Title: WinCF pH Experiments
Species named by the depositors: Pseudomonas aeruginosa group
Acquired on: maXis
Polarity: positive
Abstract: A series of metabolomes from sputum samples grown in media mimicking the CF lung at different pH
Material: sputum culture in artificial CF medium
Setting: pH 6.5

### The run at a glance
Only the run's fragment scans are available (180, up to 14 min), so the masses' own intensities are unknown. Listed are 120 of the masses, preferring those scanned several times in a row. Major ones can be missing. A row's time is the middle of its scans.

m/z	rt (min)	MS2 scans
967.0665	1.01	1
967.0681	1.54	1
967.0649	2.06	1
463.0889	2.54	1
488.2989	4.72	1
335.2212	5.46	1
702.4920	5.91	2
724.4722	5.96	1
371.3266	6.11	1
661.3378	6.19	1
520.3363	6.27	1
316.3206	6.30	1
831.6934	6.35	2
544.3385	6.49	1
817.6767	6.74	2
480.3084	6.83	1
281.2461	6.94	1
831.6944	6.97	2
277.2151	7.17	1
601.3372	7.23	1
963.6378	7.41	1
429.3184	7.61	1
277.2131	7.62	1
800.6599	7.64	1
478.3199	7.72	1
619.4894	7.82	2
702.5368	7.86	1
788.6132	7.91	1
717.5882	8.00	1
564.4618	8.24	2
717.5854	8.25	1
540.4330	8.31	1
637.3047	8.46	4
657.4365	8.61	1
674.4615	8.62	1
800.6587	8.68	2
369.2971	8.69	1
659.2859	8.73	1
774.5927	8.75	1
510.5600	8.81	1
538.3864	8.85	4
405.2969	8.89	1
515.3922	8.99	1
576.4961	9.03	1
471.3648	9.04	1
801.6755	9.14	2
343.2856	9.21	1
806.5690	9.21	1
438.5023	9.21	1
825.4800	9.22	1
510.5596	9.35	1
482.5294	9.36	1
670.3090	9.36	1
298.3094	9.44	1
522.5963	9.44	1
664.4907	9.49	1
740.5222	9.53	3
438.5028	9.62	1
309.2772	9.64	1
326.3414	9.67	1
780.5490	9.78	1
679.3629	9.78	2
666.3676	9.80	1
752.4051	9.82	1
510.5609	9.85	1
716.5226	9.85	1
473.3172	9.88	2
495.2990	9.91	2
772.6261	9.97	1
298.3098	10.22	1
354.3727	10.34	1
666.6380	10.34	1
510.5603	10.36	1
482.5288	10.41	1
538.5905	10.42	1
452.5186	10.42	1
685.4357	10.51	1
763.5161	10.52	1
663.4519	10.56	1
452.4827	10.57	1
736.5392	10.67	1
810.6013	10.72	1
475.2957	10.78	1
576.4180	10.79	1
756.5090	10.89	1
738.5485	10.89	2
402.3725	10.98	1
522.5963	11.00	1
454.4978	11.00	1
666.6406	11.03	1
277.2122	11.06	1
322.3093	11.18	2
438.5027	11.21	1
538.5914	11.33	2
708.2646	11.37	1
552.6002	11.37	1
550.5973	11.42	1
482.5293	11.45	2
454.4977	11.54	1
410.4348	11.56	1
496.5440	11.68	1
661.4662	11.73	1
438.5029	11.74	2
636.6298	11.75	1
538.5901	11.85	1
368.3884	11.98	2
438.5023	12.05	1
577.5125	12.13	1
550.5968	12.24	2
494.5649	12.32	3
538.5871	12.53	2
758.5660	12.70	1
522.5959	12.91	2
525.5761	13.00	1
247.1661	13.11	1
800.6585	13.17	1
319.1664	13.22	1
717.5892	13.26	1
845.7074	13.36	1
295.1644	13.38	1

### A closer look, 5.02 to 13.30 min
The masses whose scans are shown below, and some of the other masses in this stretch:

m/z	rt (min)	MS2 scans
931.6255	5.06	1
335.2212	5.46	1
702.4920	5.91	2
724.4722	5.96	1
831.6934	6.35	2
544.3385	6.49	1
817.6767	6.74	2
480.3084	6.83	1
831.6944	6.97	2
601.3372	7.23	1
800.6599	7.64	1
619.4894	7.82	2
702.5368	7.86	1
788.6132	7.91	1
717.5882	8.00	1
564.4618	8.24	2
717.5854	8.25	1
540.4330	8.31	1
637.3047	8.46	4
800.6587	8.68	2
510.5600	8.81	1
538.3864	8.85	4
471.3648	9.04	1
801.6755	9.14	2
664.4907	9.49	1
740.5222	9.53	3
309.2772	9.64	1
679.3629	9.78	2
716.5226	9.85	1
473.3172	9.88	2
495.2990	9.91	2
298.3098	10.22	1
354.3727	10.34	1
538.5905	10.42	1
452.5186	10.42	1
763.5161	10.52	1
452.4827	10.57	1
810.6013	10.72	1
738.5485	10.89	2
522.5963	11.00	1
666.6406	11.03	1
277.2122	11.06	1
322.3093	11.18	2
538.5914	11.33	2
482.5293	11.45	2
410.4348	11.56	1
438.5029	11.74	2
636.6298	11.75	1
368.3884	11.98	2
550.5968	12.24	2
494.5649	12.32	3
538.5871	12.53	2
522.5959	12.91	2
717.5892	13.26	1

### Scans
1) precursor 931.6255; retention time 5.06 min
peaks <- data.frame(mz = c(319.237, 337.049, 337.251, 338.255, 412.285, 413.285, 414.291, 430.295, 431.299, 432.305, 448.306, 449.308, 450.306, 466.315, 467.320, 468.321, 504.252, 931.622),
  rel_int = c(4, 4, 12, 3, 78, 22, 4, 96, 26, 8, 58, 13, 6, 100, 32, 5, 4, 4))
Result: Composition C52H87N2O12+; not identified further.
Peak assignments:
337.251 C24H33O+
412.285 C26H38NO3+
430.295 C26H40NO4+
448.306 C26H42NO5+
450.306 C22H44NO8+
466.315 C26H44NO6+
931.622 C52H87N2O12+ precursor

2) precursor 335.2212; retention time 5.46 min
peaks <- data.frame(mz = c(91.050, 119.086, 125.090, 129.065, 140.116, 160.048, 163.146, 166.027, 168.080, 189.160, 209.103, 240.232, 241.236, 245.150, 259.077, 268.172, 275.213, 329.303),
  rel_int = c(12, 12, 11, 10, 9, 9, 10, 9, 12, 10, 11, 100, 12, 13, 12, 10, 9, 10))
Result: Small ions: 129.065 C5H9N2O2+, 119.086 C9H11+.

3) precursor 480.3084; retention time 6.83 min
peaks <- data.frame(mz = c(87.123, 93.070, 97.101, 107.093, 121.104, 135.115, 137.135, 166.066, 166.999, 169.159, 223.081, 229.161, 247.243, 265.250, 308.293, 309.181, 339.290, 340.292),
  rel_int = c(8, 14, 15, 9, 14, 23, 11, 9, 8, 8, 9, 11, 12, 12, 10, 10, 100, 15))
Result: lysophosphatidylethanolamine; LPE 18:1; C23H46NO7P; [M+H]+.
Peak assignments:
93.070 C7H9+
97.101 C7H13+
169.159 C11H21O+
247.243 C18H31+
308.293 C20H38NO+
309.181 C14H30O5P+
339.290 C21H39O3+

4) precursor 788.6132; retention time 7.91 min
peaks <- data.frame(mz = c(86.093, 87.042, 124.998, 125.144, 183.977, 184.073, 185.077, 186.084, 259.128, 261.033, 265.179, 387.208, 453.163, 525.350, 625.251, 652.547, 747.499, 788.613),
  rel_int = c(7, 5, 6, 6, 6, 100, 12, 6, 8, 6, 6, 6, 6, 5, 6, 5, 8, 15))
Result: Fragments are those of a phosphatidylcholine. Mass fits PC 36:1, C44H86NO8P, as [M+H]+.
Peak assignments:
184.073 C5H15NO4P+
259.128 C9H24O6P+
265.179 C16H25O3+
788.613 C44H87NO8P+ precursor

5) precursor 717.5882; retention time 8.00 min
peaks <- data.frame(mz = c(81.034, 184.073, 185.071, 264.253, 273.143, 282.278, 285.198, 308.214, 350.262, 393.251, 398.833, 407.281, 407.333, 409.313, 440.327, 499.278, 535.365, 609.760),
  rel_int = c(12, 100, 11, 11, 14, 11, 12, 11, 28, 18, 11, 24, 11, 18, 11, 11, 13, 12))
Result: Lipid: SM 35:1;O2 (C40H81N2O6P, [M+H]+).
Peak assignments:
81.034 C5H5O+
184.073 C5H15NO4P+
185.071 C11H9N2O+
282.278 C18H36NO+

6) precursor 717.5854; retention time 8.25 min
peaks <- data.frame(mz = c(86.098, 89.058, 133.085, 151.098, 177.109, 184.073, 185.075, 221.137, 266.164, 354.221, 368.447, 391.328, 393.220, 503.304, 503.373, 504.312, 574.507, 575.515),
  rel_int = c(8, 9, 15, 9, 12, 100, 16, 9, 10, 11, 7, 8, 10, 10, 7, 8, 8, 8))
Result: A weak lead: SM 35:1;O2, C40H81N2O6P, [M+H]+. A better scan would help confirm this.
Peak assignments:
184.073 C5H15NO4P+
575.515 C34H72O4P+

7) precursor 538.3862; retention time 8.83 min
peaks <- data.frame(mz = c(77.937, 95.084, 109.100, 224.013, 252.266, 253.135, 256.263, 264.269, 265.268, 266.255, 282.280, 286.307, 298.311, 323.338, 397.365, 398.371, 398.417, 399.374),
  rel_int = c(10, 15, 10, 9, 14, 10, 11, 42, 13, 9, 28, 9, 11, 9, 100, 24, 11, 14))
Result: LPE 22:0, C27H56NO7P, [M+H]+; lysophosphatidylethanolamine by its class-specific fragments.
Peak assignments:
109.100 C8H13+
256.263 C16H34NO+
264.269 C18H34N+
282.280 C18H36NO+
298.311 C19H40NO+
397.365 C25H49O3+

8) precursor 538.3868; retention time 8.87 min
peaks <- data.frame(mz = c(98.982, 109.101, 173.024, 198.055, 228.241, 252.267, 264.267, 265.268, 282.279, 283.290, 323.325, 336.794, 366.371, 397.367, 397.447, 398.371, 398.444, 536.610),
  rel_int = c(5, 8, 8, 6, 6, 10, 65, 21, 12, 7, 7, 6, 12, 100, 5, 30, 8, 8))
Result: Lipid: LPE 22:0 (C27H56NO7P, [M+H]+).
Peak assignments:
109.101 C8H13+
264.267 C18H34N+
282.279 C18H36NO+
366.371 C24H48NO+
397.367 C25H49O3+

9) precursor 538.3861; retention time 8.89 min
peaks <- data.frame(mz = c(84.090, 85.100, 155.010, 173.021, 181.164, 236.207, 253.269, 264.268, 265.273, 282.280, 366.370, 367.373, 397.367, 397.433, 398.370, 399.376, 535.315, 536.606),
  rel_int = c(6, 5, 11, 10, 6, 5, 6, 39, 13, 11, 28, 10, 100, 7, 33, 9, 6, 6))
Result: lysophosphatidylethanolamine; LPE 22:0; C27H56NO7P; [M+H]+.
Peak assignments:
155.010 C3H8O5P+
173.021 C3H10O6P+
264.268 C18H34N+
282.280 C18H36NO+
397.367 C25H49O3+

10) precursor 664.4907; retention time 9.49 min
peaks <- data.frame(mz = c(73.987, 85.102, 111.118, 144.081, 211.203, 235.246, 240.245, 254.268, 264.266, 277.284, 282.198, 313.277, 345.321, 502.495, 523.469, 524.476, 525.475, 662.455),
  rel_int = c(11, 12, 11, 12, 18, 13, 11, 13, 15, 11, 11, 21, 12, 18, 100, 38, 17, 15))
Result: Level 3: PE 30:0 | C35H70NO8P | [M+H]+.
Peak assignments:
73.987 CNO3+
85.102 C6H13+
111.118 C8H15+
144.081 C10H10N+
313.277 C22H35N+•
502.495 C34H64NO+
523.469 C33H63O4+

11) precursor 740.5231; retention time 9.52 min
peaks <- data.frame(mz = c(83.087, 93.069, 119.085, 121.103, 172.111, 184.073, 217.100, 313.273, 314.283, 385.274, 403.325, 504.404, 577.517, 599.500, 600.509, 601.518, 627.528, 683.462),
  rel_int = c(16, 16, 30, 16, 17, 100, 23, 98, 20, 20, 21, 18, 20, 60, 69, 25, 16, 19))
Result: Composition C41H75NO8P+; not identified further.
Peak assignments:
93.069 C7H9+
119.085 C9H11+
172.111 C12H14N+
184.073 C5H15NO4P+
217.100 C17H13+
313.273 C19H37O3+
314.283 C22H36N+
385.274 C25H37O3+
403.325 C29H41N+•
504.404 C31H54NO4+
577.517 C37H69O4+
599.500 C39H67O4+
600.509 C35H71NO4P+
601.518 C39H69O4+
683.462 C38H68O8P+ loss of C3H7N

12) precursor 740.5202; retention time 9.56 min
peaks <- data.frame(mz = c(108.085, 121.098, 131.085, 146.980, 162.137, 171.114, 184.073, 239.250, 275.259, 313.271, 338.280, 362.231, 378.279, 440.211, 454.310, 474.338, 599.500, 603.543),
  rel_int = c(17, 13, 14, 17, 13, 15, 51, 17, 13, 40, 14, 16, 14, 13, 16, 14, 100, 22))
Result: Composition C41H75NO8P+; not identified further.
Peak assignments:
131.085 C10H11+
184.073 C5H15NO4P+
275.259 C16H35O3+
338.280 C17H41NO3P+
362.231 C21H32NO4+
378.279 C26H36NO+
454.310 C25H45NO4P+
599.500 C39H67O4+

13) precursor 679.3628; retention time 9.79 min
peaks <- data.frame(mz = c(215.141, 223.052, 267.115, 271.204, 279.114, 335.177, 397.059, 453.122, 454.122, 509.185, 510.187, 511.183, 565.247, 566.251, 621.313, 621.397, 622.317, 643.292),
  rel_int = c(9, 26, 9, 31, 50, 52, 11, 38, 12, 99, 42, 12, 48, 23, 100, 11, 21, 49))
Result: Best formula C37H43FN10O2 as [M+H]+; not identified further.
Peak assignments:
223.052 C13H6FN3+•
267.115 C21H15+
279.114 C17H15N2O2+
335.177 C21H23N2O2+
453.122 C23H14FN8O2+
509.185 C27H22FN8O2+
565.247 C31H30FN8O2+
621.313 C35H38FN8O2+ loss of C2H6N2

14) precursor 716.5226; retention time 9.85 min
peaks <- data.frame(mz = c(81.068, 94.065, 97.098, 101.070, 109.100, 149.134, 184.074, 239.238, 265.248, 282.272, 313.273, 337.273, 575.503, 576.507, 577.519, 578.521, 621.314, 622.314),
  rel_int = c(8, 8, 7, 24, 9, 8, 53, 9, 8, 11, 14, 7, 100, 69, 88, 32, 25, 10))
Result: Composition C39H75NO8P+; not identified further.
Peak assignments:
94.065 C6H8N+
109.100 C8H13+
184.074 C5H15NO4P+
239.238 C16H31O+
313.273 C19H37O3+
337.273 C21H37O3+
575.503 C37H67O4+
577.519 C37H69O4+

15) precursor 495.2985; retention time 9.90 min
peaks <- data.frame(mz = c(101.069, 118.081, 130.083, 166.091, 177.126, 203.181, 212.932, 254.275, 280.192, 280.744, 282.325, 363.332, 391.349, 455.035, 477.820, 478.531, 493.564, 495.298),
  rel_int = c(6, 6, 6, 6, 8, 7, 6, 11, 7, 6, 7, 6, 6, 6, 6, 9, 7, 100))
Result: Ion formula probably C29H45NaO3P+. Another ion of the same compound would help confirm this.

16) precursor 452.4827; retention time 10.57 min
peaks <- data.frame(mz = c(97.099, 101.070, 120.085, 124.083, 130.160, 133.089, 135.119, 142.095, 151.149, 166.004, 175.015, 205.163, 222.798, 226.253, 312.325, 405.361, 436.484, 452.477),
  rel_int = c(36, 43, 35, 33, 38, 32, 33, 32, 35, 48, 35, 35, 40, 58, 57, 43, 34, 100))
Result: Ion formula probably C30H62NO+. Some main peaks are unassigned, so the spectrum may be mixed.

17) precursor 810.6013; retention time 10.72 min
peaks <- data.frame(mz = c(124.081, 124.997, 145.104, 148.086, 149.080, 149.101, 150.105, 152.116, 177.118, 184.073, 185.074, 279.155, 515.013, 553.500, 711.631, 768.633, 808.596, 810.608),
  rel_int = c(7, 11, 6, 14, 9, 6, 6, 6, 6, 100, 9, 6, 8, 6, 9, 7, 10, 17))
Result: PC 38:4, C46H84NO8P, [M+H]+; phosphatidylcholine by its class-specific fragments.
Peak assignments:
149.080 C6H13O4+
184.073 C5H15NO4P+
553.500 C38H65O2+
810.608 C46H85NO8P+ precursor

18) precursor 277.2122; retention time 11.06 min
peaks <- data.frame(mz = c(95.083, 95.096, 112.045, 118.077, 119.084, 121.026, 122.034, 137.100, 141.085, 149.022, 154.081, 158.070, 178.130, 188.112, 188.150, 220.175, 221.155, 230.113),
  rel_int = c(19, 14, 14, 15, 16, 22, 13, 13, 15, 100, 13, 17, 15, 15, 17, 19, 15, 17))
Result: Not annotated.

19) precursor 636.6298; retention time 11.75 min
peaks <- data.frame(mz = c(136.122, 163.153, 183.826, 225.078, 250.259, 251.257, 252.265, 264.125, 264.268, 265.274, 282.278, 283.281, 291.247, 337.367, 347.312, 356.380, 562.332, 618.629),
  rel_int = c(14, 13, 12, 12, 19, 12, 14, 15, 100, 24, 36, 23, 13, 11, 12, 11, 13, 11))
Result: The fragments point to ceramide: Cer 18:1;O2/23:0, C41H81NO3, [M+H]+.
Peak assignments:
264.268 C18H34N+
282.278 C18H36NO+

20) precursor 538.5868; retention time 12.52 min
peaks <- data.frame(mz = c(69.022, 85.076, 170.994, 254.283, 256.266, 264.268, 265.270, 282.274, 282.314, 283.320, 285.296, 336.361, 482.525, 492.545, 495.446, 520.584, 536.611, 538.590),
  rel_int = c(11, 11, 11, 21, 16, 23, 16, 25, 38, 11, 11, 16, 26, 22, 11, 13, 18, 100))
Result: Neutral losses: C2H6O to 492.545, C4H8 to 482.525. Small ions: 85.076 C4H9N2+.

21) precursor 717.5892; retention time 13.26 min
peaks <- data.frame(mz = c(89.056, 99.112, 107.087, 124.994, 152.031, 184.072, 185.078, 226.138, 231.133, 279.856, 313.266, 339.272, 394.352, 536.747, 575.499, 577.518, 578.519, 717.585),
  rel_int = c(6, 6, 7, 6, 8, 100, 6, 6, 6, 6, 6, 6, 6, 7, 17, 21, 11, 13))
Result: sphingomyelin; SM 35:1;O2; C40H81N2O6P; [M+H]+.
Peak assignments:
184.072 C5H15NO4P+
717.585 C40H82N2O6P+ precursor

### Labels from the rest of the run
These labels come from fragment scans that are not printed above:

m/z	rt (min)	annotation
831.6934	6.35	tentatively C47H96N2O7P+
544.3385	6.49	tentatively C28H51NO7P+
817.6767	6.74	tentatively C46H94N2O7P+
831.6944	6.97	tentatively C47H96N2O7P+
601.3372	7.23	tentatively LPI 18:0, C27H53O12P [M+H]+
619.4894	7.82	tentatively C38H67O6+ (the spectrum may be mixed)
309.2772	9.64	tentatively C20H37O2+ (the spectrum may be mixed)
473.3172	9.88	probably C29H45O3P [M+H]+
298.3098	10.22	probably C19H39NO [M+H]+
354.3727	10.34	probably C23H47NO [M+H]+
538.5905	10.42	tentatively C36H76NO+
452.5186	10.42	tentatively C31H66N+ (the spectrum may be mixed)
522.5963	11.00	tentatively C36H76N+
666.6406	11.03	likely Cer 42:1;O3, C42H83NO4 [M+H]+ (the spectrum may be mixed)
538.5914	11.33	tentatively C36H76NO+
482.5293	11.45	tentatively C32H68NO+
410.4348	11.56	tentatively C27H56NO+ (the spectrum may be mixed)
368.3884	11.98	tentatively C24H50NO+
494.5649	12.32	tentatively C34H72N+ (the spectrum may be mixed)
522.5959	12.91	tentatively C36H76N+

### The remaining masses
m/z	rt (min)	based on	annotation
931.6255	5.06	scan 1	C52H87N2O12+
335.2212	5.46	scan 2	unassigned
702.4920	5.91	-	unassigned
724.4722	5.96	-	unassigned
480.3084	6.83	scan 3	LPE 18:1, C23H46NO7P [M+H]+
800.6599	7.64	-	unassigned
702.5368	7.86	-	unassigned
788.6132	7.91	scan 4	PC 36:1, C44H86NO8P [M+H]+
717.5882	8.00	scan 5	SM 35:1;O2, C40H81N2O6P [M+H]+
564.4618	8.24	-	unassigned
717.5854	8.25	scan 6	tentatively SM 35:1;O2, C40H81N2O6P [M+H]+
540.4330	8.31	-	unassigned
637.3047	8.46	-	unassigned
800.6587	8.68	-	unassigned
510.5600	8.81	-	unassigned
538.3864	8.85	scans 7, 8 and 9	LPE 22:0, C27H56NO7P [M+H]+
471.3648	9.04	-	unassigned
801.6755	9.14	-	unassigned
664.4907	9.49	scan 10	PE 30:0, C35H70NO8P [M+H]+
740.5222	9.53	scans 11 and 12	C41H75NO8P+
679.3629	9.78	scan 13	probably C37H43FN10O2 [M+H]+
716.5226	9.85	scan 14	C39H75NO8P+
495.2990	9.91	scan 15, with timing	probably [M+Na]+ of the molecule that gives 473.3172 (C29H45O3P)
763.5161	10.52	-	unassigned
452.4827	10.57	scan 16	tentatively C30H62NO+ (the spectrum may be mixed)
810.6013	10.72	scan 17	PC 38:4, C46H84NO8P [M+H]+
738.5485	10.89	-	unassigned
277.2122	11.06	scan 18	unassigned
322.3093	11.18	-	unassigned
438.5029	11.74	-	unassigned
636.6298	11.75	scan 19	Cer 18:1;O2/23:0, C41H81NO3 [M+H]+
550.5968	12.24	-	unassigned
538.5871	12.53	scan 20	unassigned
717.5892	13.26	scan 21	SM 35:1;O2, C40H81N2O6P [M+H]+

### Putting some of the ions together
- At 9.88 min, 2 masses probably come from one molecule, C29H45O3P: 473.3172 [M+H]+ and 495.2990 [M+Na]+.